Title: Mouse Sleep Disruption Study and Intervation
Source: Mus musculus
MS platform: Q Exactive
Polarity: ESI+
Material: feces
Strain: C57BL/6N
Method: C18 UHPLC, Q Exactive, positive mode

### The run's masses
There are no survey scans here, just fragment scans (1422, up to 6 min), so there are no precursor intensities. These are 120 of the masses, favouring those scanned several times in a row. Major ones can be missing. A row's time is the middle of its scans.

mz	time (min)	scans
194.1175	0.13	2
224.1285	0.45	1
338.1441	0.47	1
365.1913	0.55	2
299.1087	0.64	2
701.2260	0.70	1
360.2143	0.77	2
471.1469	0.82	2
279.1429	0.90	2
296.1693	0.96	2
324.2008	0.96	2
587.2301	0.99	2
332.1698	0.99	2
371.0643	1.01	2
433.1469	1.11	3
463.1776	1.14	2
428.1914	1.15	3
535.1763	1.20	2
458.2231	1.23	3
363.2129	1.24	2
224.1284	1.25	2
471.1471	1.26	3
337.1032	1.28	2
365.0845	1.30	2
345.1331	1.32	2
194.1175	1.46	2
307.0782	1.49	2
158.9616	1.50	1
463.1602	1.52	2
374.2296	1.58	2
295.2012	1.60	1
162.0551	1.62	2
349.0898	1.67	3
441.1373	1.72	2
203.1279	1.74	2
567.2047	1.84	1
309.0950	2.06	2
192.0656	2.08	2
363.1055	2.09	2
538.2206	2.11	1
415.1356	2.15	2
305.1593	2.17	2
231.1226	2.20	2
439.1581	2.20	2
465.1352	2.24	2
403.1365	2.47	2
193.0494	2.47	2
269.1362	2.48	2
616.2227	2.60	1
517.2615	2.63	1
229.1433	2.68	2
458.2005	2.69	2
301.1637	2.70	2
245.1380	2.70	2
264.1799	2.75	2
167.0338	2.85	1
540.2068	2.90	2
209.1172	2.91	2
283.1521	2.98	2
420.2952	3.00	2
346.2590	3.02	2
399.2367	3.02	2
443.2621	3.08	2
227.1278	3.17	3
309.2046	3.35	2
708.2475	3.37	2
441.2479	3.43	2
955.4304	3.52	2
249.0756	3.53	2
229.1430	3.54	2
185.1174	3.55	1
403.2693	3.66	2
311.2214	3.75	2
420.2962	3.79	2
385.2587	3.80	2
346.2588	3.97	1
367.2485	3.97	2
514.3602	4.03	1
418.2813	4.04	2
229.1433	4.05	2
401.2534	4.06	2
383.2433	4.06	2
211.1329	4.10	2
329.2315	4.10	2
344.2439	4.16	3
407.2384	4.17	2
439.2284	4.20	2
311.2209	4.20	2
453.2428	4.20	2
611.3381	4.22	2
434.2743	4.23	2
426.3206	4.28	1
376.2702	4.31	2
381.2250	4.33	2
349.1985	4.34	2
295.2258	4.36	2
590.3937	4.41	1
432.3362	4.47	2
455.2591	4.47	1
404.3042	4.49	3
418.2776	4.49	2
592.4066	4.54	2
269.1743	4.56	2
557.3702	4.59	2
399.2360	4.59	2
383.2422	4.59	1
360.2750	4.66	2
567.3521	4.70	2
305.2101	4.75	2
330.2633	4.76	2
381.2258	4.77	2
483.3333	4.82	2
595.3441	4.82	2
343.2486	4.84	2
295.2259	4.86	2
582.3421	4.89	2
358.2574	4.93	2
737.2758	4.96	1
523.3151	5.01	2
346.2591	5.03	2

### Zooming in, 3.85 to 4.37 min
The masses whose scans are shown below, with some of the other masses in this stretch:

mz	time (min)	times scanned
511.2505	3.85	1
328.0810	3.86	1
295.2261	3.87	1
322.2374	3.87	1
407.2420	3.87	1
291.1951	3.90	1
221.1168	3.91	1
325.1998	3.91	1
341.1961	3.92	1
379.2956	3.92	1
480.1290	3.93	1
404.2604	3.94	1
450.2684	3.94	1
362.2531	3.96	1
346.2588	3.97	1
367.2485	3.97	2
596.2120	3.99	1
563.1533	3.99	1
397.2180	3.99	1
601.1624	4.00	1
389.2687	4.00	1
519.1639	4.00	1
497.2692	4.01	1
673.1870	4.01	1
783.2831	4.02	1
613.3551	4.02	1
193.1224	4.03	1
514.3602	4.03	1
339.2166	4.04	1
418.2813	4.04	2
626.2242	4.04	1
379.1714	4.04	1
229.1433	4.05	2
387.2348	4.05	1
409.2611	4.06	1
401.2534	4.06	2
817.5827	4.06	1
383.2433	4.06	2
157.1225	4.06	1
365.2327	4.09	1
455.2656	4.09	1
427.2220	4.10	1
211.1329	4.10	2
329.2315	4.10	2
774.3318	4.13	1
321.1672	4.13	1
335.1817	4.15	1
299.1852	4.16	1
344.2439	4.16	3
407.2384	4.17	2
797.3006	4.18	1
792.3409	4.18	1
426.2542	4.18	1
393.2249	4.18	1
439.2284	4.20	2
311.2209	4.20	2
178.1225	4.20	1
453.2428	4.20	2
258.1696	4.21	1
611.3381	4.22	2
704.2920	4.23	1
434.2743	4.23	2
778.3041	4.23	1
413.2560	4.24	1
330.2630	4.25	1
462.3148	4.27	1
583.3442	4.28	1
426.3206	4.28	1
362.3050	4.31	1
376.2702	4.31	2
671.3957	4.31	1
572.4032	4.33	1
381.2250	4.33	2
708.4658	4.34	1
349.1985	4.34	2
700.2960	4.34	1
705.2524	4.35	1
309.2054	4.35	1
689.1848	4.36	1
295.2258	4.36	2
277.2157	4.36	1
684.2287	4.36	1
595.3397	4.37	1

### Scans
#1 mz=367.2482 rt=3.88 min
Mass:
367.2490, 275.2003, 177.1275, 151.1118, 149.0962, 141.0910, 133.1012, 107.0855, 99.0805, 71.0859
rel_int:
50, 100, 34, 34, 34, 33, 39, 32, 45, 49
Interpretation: Fragments: 275.2003 C18H27O2+, 133.1012 C10H13+. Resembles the [M+H-H2O]+ spectrum of FA 18:2;O3 (m/z 311.2217); the precursor differs by +C3H4O. 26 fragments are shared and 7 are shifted. That gives C21H35O5+. The scaffold is a hypothesis.

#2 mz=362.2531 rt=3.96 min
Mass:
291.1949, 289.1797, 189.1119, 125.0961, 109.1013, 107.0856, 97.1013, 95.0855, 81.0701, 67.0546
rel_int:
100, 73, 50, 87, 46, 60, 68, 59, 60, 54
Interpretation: Ion formula C18H36NO6+; adduct and structure open. Confidence 1.00.

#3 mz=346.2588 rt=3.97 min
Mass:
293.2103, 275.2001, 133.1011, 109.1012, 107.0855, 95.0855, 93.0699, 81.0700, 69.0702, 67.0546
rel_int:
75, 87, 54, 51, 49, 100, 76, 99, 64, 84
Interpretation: Assigned product ions: 275.2001 C18H27O2+, 95.0855 C7H11+, 81.0700 C6H9+, 67.0546 C5H7+. Likely formula C18H32O5 ([M+NH4]+, ion C18H36NO5+). Confidence 0.97.

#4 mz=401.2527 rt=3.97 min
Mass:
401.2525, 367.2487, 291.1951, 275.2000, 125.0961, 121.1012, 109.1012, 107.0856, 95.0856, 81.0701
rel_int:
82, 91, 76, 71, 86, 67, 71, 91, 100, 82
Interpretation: Assigned ions: 107.0856 C8H11+, 95.0856 C7H11+. Ion formula C21H37O7+; adduct and structure open. Confidence 0.99.

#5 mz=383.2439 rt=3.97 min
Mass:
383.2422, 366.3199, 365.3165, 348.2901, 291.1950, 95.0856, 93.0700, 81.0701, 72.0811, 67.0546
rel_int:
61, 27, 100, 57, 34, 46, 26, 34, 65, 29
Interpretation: Small ions: 95.0856 C7H11+, 93.0700 C7H9+, 81.0701 C6H9+, 72.0811 C4H10N+, 67.0546 C5H7+. Formula: undetermined. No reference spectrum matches.

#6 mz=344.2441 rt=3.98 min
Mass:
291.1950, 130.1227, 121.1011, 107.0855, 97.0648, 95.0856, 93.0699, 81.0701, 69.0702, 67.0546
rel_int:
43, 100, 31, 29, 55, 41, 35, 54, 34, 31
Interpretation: Fragments: 97.0648 C6H9O+, 81.0701 C6H9+. Best ion formula, uncertain: C18H34NO5+. Confidence 0.57.

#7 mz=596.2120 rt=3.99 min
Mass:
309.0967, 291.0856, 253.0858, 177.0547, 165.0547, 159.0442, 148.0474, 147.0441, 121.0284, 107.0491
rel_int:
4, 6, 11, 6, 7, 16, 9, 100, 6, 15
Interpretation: Fragments: 253.0858 C16H13O3+, 165.0547 C9H9O3+, 159.0442 C10H7O2+, 147.0441 C9H7O2+, 121.0284 C7H5O2+, 107.0491 C7H7O+. Likely formula C31H30O11 ([M+NH4]+, ion C31H34NO11+). Confidence 0.99.

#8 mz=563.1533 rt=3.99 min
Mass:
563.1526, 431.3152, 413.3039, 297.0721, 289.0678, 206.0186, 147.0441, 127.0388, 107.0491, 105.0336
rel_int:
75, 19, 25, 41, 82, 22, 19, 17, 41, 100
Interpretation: Formula: undetermined. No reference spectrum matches.

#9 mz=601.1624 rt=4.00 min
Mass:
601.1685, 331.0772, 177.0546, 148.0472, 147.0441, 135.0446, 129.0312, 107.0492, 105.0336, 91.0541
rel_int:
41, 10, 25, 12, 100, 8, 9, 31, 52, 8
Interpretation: Small ions: 91.0541 C7H7+. Formula: undetermined. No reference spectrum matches.

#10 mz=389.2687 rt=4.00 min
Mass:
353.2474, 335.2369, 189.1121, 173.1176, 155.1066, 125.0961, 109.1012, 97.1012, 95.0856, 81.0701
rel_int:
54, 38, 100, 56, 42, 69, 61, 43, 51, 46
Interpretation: Fragments: 189.1121 C9H17O4+, 125.0961 C8H13O+, 109.1012 C8H13+. Ion formula C24H37O4+; adduct and structure open. Confidence 1.00. Class: Steroids and steroid derivatives.

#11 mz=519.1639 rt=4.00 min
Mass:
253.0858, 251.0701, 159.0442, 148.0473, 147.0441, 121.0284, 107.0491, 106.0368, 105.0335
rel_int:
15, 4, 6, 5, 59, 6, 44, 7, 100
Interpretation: Fragments: 253.0858 C16H13O3+, 159.0442 C10H7O2+, 147.0441 C9H7O2+, 121.0284 C7H5O2+, 107.0491 C7H7O+, 105.0335 C7H5O+. Ion formula C29H27O9+; adduct and structure open. Confidence 0.96.

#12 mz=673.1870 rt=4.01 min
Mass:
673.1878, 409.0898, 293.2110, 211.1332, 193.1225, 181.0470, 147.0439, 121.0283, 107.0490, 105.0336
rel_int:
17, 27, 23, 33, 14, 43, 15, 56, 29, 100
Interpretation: Candidate ion formulas, none certain: C34H34NaO13+, score 0.09. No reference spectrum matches.

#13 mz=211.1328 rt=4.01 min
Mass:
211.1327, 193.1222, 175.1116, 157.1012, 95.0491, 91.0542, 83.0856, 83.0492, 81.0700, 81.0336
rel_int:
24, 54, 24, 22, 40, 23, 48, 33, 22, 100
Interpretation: Assigned product ions: 193.1222 C12H17O2+, 83.0856 C6H11+, 81.0336 C5H5O+. Ion formula C12H19O3+; adduct and structure open. Confidence 1.00.

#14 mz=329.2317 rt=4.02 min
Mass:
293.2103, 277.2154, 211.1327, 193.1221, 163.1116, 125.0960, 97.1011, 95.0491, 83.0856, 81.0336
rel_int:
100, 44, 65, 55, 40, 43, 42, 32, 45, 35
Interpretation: Mass differences fit 2 H2O to 293.2103. Fragment formulas: 293.2103 C18H29O3+, 211.1327 C12H19O3+, 125.0960 C8H13O+, 83.0856 C6H11+. Likely formula C18H32O5 ([M+H]+, ion C18H33O5+). Confidence 0.82.

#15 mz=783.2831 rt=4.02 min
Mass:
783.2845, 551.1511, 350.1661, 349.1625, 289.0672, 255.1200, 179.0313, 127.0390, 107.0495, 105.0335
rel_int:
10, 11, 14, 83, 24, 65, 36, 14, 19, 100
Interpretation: Small ions: 107.0495 C7H7O+. Formula: undetermined. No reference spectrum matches.

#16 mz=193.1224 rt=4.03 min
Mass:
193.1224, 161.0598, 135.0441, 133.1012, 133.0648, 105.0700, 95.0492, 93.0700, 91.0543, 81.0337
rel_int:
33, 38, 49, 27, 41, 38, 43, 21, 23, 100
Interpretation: Ion formula C12H17O2+; adduct and structure open. Confidence 0.99.

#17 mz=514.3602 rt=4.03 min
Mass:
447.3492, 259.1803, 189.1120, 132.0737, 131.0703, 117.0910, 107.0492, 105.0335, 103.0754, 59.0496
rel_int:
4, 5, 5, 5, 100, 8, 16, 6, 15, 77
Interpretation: Likely formula C24H48O10 ([M+NH4]+, ion C24H52NO10+). Confidence 0.95.
Chance of each structure for C24H48O10 [M+NH4]+: CC(O)COC(C)COC(C)COC(C)COC(C)COC(C)COC(C)COC(C)C(=O)O (in silico), p=0.16; CC(O)COC(C)COC(C)COC(C)C(=O)OC(C)COC(C)COC(C)COC(C)CO, p=0.08; CC(O)COC(C)COC(C)COC(C)COC(C)COC(C)COC(C)COCCC(=O)O, p=0.04; other, p=0.72

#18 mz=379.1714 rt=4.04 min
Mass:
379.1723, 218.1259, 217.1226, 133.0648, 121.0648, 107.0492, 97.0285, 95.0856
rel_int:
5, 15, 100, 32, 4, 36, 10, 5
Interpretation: Candidate ion formulas, none certain: C15H27N2O9+, score 0.51. The first would be C15H26N2O9 as [M+H]+. If C15H27N2O9+: fragments: 217.1226 C14H17O2+, 107.0492 C7H7O+. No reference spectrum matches.

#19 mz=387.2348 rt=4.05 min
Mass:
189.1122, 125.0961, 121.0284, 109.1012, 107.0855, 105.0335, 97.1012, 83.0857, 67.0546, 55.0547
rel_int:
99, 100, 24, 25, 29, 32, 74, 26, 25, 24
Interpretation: Assigned ions: 189.1122 C9H17O4+, 125.0961 C8H13O+, 97.1012 C7H13+. Best ion formula, uncertain: C20H35O7+. Confidence 0.56.

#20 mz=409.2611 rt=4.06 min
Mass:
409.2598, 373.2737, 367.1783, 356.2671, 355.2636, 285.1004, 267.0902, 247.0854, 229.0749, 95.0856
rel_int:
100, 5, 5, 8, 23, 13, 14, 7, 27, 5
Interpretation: Small ions: 95.0856 C7H11+. Formula: undetermined. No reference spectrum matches.

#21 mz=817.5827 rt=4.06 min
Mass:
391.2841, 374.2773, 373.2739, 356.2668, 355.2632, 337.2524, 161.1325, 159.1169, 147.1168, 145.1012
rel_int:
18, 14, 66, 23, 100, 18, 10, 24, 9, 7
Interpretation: Ion formula C48H81O10+; adduct and structure open. Confidence 1.00. Class: Steroids and steroid derivatives.

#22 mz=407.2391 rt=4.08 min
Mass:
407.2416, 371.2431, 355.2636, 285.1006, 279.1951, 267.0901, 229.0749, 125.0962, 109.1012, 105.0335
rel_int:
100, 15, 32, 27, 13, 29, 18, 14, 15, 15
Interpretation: Small ions: 109.1012 C8H13+. Formula: undetermined. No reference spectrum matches.

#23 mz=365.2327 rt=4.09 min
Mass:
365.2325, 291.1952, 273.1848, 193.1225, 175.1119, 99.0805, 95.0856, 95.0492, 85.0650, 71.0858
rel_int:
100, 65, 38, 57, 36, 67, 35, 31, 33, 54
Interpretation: Best ion formula, uncertain: C21H33O5+. This ion alone may not settle the call. Confidence 0.70.

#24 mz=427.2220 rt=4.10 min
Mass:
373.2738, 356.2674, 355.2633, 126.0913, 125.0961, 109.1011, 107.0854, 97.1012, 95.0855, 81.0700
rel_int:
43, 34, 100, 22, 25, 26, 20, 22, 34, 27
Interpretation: Small ions: 109.1011 C8H13+, 107.0854 C8H11+, 97.1012 C7H13+, 95.0855 C7H11+, 81.0700 C6H9+. Formula: undetermined. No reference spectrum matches.

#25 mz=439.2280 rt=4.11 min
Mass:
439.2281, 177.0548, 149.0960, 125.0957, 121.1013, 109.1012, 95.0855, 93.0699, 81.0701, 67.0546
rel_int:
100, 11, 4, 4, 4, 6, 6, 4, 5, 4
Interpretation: Small ions: 121.1013 C9H13+, 109.1012 C8H13+, 95.0855 C7H11+, 93.0699 C7H9+, 81.0701 C6H9+. Formula: undetermined. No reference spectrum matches.

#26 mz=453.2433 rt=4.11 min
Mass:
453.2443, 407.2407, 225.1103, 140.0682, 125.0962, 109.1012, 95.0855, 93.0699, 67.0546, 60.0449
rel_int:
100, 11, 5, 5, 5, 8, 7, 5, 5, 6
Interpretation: Small ions: 109.1012 C8H13+, 95.0855 C7H11+, 93.0699 C7H9+, 67.0546 C5H7+, 60.0449 C2H6NO+. Formula: undetermined. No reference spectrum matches.

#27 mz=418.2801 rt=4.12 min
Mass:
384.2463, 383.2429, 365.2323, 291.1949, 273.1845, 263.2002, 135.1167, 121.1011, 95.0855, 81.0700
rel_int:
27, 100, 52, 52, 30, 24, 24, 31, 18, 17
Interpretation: Mass differences fit H2O + NH3 to 383.2429. Fragment formulas: 383.2429 C21H35O6+, 365.2323 C21H33O5+, 291.1949 C18H27O3+. Tentatively the lipid MG 18:3;O3 (C21H36O7, [M+NH4]+). Confidence 0.56.

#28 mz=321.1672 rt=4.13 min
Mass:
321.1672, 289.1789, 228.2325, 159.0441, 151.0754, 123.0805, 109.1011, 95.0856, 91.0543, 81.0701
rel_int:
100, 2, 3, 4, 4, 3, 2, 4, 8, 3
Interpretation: Best ion formula, uncertain: C16H26NaO5+. Confidence 0.61.

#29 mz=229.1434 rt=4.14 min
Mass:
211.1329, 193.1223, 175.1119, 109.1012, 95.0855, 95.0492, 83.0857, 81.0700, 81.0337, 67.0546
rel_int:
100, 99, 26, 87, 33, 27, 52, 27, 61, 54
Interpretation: Fragment formulas: 211.1329 C12H19O3+, 193.1223 C12H17O2+, 109.1012 C8H13+, 81.0337 C5H5O+. Ion formula C12H21O4+; adduct and structure open. Confidence 1.00.

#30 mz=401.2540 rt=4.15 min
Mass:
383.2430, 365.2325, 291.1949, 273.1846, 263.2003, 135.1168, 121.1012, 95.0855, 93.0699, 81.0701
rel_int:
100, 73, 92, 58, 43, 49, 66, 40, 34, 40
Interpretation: Elutes with scan 27, and together they fit one molecule, C21H36O7, as [M+NH4]+ there and [M+H]+ here. The ion is then C21H37O7+.

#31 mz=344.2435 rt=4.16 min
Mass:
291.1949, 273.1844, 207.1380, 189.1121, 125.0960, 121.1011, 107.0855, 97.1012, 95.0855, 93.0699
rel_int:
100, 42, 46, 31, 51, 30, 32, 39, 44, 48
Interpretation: Best ion formula, uncertain: C18H34NO5+. The call may need more than this one scan. Confidence 0.63.

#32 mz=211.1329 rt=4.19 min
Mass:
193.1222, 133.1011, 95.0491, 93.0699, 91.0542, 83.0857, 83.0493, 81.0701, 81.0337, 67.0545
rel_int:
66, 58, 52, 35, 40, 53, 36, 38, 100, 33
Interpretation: Fragment formulas: 193.1222 C12H17O2+, 133.1011 C10H13+, 83.0857 C6H11+, 81.0337 C5H5O+. Ion formula C12H19O3+; adduct and structure open. Confidence 1.00.

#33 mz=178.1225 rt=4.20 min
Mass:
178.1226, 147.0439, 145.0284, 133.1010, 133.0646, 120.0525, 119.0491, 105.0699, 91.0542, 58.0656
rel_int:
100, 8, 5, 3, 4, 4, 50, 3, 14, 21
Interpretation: Assigned ions: 133.0646 C9H9O+, 119.0491 C8H7O+, 91.0542 C7H7+, 58.0656 C3H8N+. Ion formula C11H16NO+; adduct and structure open. Confidence 1.00.
Chance of each structure for C11H16NO [M]+: (2-formylphenyl)methyl-trimethylazanium, C[N+](C)(C)Cc1ccccc1C=O, p=0.16; trimethyl(phenacyl)azanium, C[N+](C)(C)CC(=O)c1ccccc1, p=0.09; (3-formylphenyl)methyl-trimethylazanium, C[N+](C)(C)Cc1cccc(C=O)c1, p=0.06; other, p=0.69

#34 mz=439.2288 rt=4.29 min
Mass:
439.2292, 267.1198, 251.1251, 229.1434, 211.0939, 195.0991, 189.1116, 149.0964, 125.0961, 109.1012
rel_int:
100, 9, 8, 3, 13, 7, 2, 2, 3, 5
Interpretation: Fragments: 267.1198 C12H20NaO5+, 251.1251 C12H20NaO4+, 211.0939 C9H16NaO4+. Likely formula C21H36O8 ([M+Na]+, ion C21H36NaO8+). Confidence 0.95.

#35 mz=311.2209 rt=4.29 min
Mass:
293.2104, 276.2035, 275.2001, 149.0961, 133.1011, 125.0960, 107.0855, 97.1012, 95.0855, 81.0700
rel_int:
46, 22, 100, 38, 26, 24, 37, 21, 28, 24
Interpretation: Peaks explained: 293.2104 C18H29O3+, 275.2001 C18H27O2+, 149.0961 C10H13O+, 133.1011 C10H13+, 107.0855 C8H11+, 95.0855 C7H11+. Ion formula C18H31O4+; adduct and structure open. Confidence 1.00. Class: Fatty Acyls.

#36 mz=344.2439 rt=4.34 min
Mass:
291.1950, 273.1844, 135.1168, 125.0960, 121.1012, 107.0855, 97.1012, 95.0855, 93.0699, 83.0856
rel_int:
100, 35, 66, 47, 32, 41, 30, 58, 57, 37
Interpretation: Fragment formulas: 291.1950 C18H27O3+, 135.1168 C10H15+, 125.0960 C8H13O+, 107.0855 C8H11+, 95.0855 C7H11+, 93.0699 C7H9+. Likely formula C18H30O5 ([M+NH4]+, ion C18H34NO5+). Confidence 0.93.

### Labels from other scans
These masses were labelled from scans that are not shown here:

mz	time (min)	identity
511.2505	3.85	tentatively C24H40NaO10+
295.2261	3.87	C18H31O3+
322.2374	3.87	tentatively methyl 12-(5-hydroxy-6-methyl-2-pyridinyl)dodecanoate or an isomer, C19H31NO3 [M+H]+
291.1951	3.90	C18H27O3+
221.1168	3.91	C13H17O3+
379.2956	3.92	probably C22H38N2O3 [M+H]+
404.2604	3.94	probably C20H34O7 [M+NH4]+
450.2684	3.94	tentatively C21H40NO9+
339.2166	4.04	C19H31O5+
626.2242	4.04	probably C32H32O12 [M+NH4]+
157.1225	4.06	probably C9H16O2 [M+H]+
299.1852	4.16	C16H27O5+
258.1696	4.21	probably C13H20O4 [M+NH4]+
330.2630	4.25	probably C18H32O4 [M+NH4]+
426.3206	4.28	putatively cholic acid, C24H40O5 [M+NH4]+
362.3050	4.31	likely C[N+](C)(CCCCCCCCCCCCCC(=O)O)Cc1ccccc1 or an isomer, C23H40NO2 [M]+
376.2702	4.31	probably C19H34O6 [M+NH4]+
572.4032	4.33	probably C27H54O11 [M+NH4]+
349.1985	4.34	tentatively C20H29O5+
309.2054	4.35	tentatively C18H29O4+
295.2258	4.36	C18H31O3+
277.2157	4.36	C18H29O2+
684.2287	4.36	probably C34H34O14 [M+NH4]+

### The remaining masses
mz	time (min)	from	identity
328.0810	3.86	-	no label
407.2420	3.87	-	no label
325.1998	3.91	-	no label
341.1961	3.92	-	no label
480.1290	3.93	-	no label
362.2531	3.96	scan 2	C18H36NO6+
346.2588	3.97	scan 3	probably C18H32O5 [M+NH4]+
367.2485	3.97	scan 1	C21H35O5+
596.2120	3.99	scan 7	probably C31H30O11 [M+NH4]+
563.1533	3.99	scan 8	no label
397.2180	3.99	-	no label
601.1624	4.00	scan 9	no label
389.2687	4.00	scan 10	C24H37O4+
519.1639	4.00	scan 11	C29H27O9+
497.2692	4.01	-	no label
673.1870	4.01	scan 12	no label
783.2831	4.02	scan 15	no label
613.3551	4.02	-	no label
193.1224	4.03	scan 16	C12H17O2+
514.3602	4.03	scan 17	probably C24H48O10 [M+NH4]+
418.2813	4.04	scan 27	tentatively MG 18:3;O3, C21H36O7 [M+NH4]+
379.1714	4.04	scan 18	no label
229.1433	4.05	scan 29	C12H21O4+
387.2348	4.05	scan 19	tentatively C20H35O7+
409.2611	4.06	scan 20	no label
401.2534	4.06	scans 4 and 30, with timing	probably [M+H]+ of the molecule that gives 418.2813 (tentatively MG 18:3;O3)
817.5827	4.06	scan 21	C48H81O10+
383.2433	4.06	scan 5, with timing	probably [M+H-H2O]+ of the molecule that gives 418.2813 (tentatively MG 18:3;O3)
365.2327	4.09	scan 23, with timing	probably [M+H-2H2O]+ of the molecule that gives 418.2813 (tentatively MG 18:3;O3)
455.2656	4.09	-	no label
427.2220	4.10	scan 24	no label
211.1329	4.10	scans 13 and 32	C12H19O3+
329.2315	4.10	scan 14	probably C18H32O5 [M+H]+
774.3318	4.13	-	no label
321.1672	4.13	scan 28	tentatively C16H26NaO5+
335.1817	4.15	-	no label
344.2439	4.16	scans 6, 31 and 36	probably C18H30O5 [M+NH4]+
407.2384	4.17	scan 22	no label
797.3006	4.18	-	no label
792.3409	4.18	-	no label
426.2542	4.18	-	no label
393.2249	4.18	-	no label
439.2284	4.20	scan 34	probably C21H36O8 [M+Na]+
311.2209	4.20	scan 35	C18H31O4+
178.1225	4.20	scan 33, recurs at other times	C11H16NO+ (perhaps background, or a peak's tail)
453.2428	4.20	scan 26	no label
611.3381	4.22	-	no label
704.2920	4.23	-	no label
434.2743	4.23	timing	probably [M+NH4]+ of the molecule that gives 439.2284 (C21H36O8)
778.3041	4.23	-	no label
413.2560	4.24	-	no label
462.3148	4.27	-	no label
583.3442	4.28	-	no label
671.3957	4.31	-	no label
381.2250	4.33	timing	probably [M+Na]+ of the molecule that gives 376.2702 (C19H34O6)
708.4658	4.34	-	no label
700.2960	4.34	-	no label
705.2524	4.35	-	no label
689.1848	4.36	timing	probably [M+Na]+ of the molecule that gives 684.2287 (C34H34O14)
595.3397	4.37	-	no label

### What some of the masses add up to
- At 4.04 min, 4 masses probably come from one molecule, tentatively MG 18:3;O3 (C21H36O7): 418.2813 [M+NH4]+, 401.2534 [M+H]+, 383.2433 [M+H-H2O]+ and 365.2327 [M+H-2H2O]+.
- At 4.20 min, 2 masses probably come from one molecule, C21H36O8: 439.2284 [M+Na]+ and 434.2743 [M+NH4]+.
- At 4.31 min, 2 masses probably come from one molecule, C19H34O6: 376.2702 [M+NH4]+ and 381.2250 [M+Na]+.
- At 4.36 min, 2 masses probably come from one molecule, C34H34O14: 684.2287 [M+NH4]+ and 689.1848 [M+Na]+.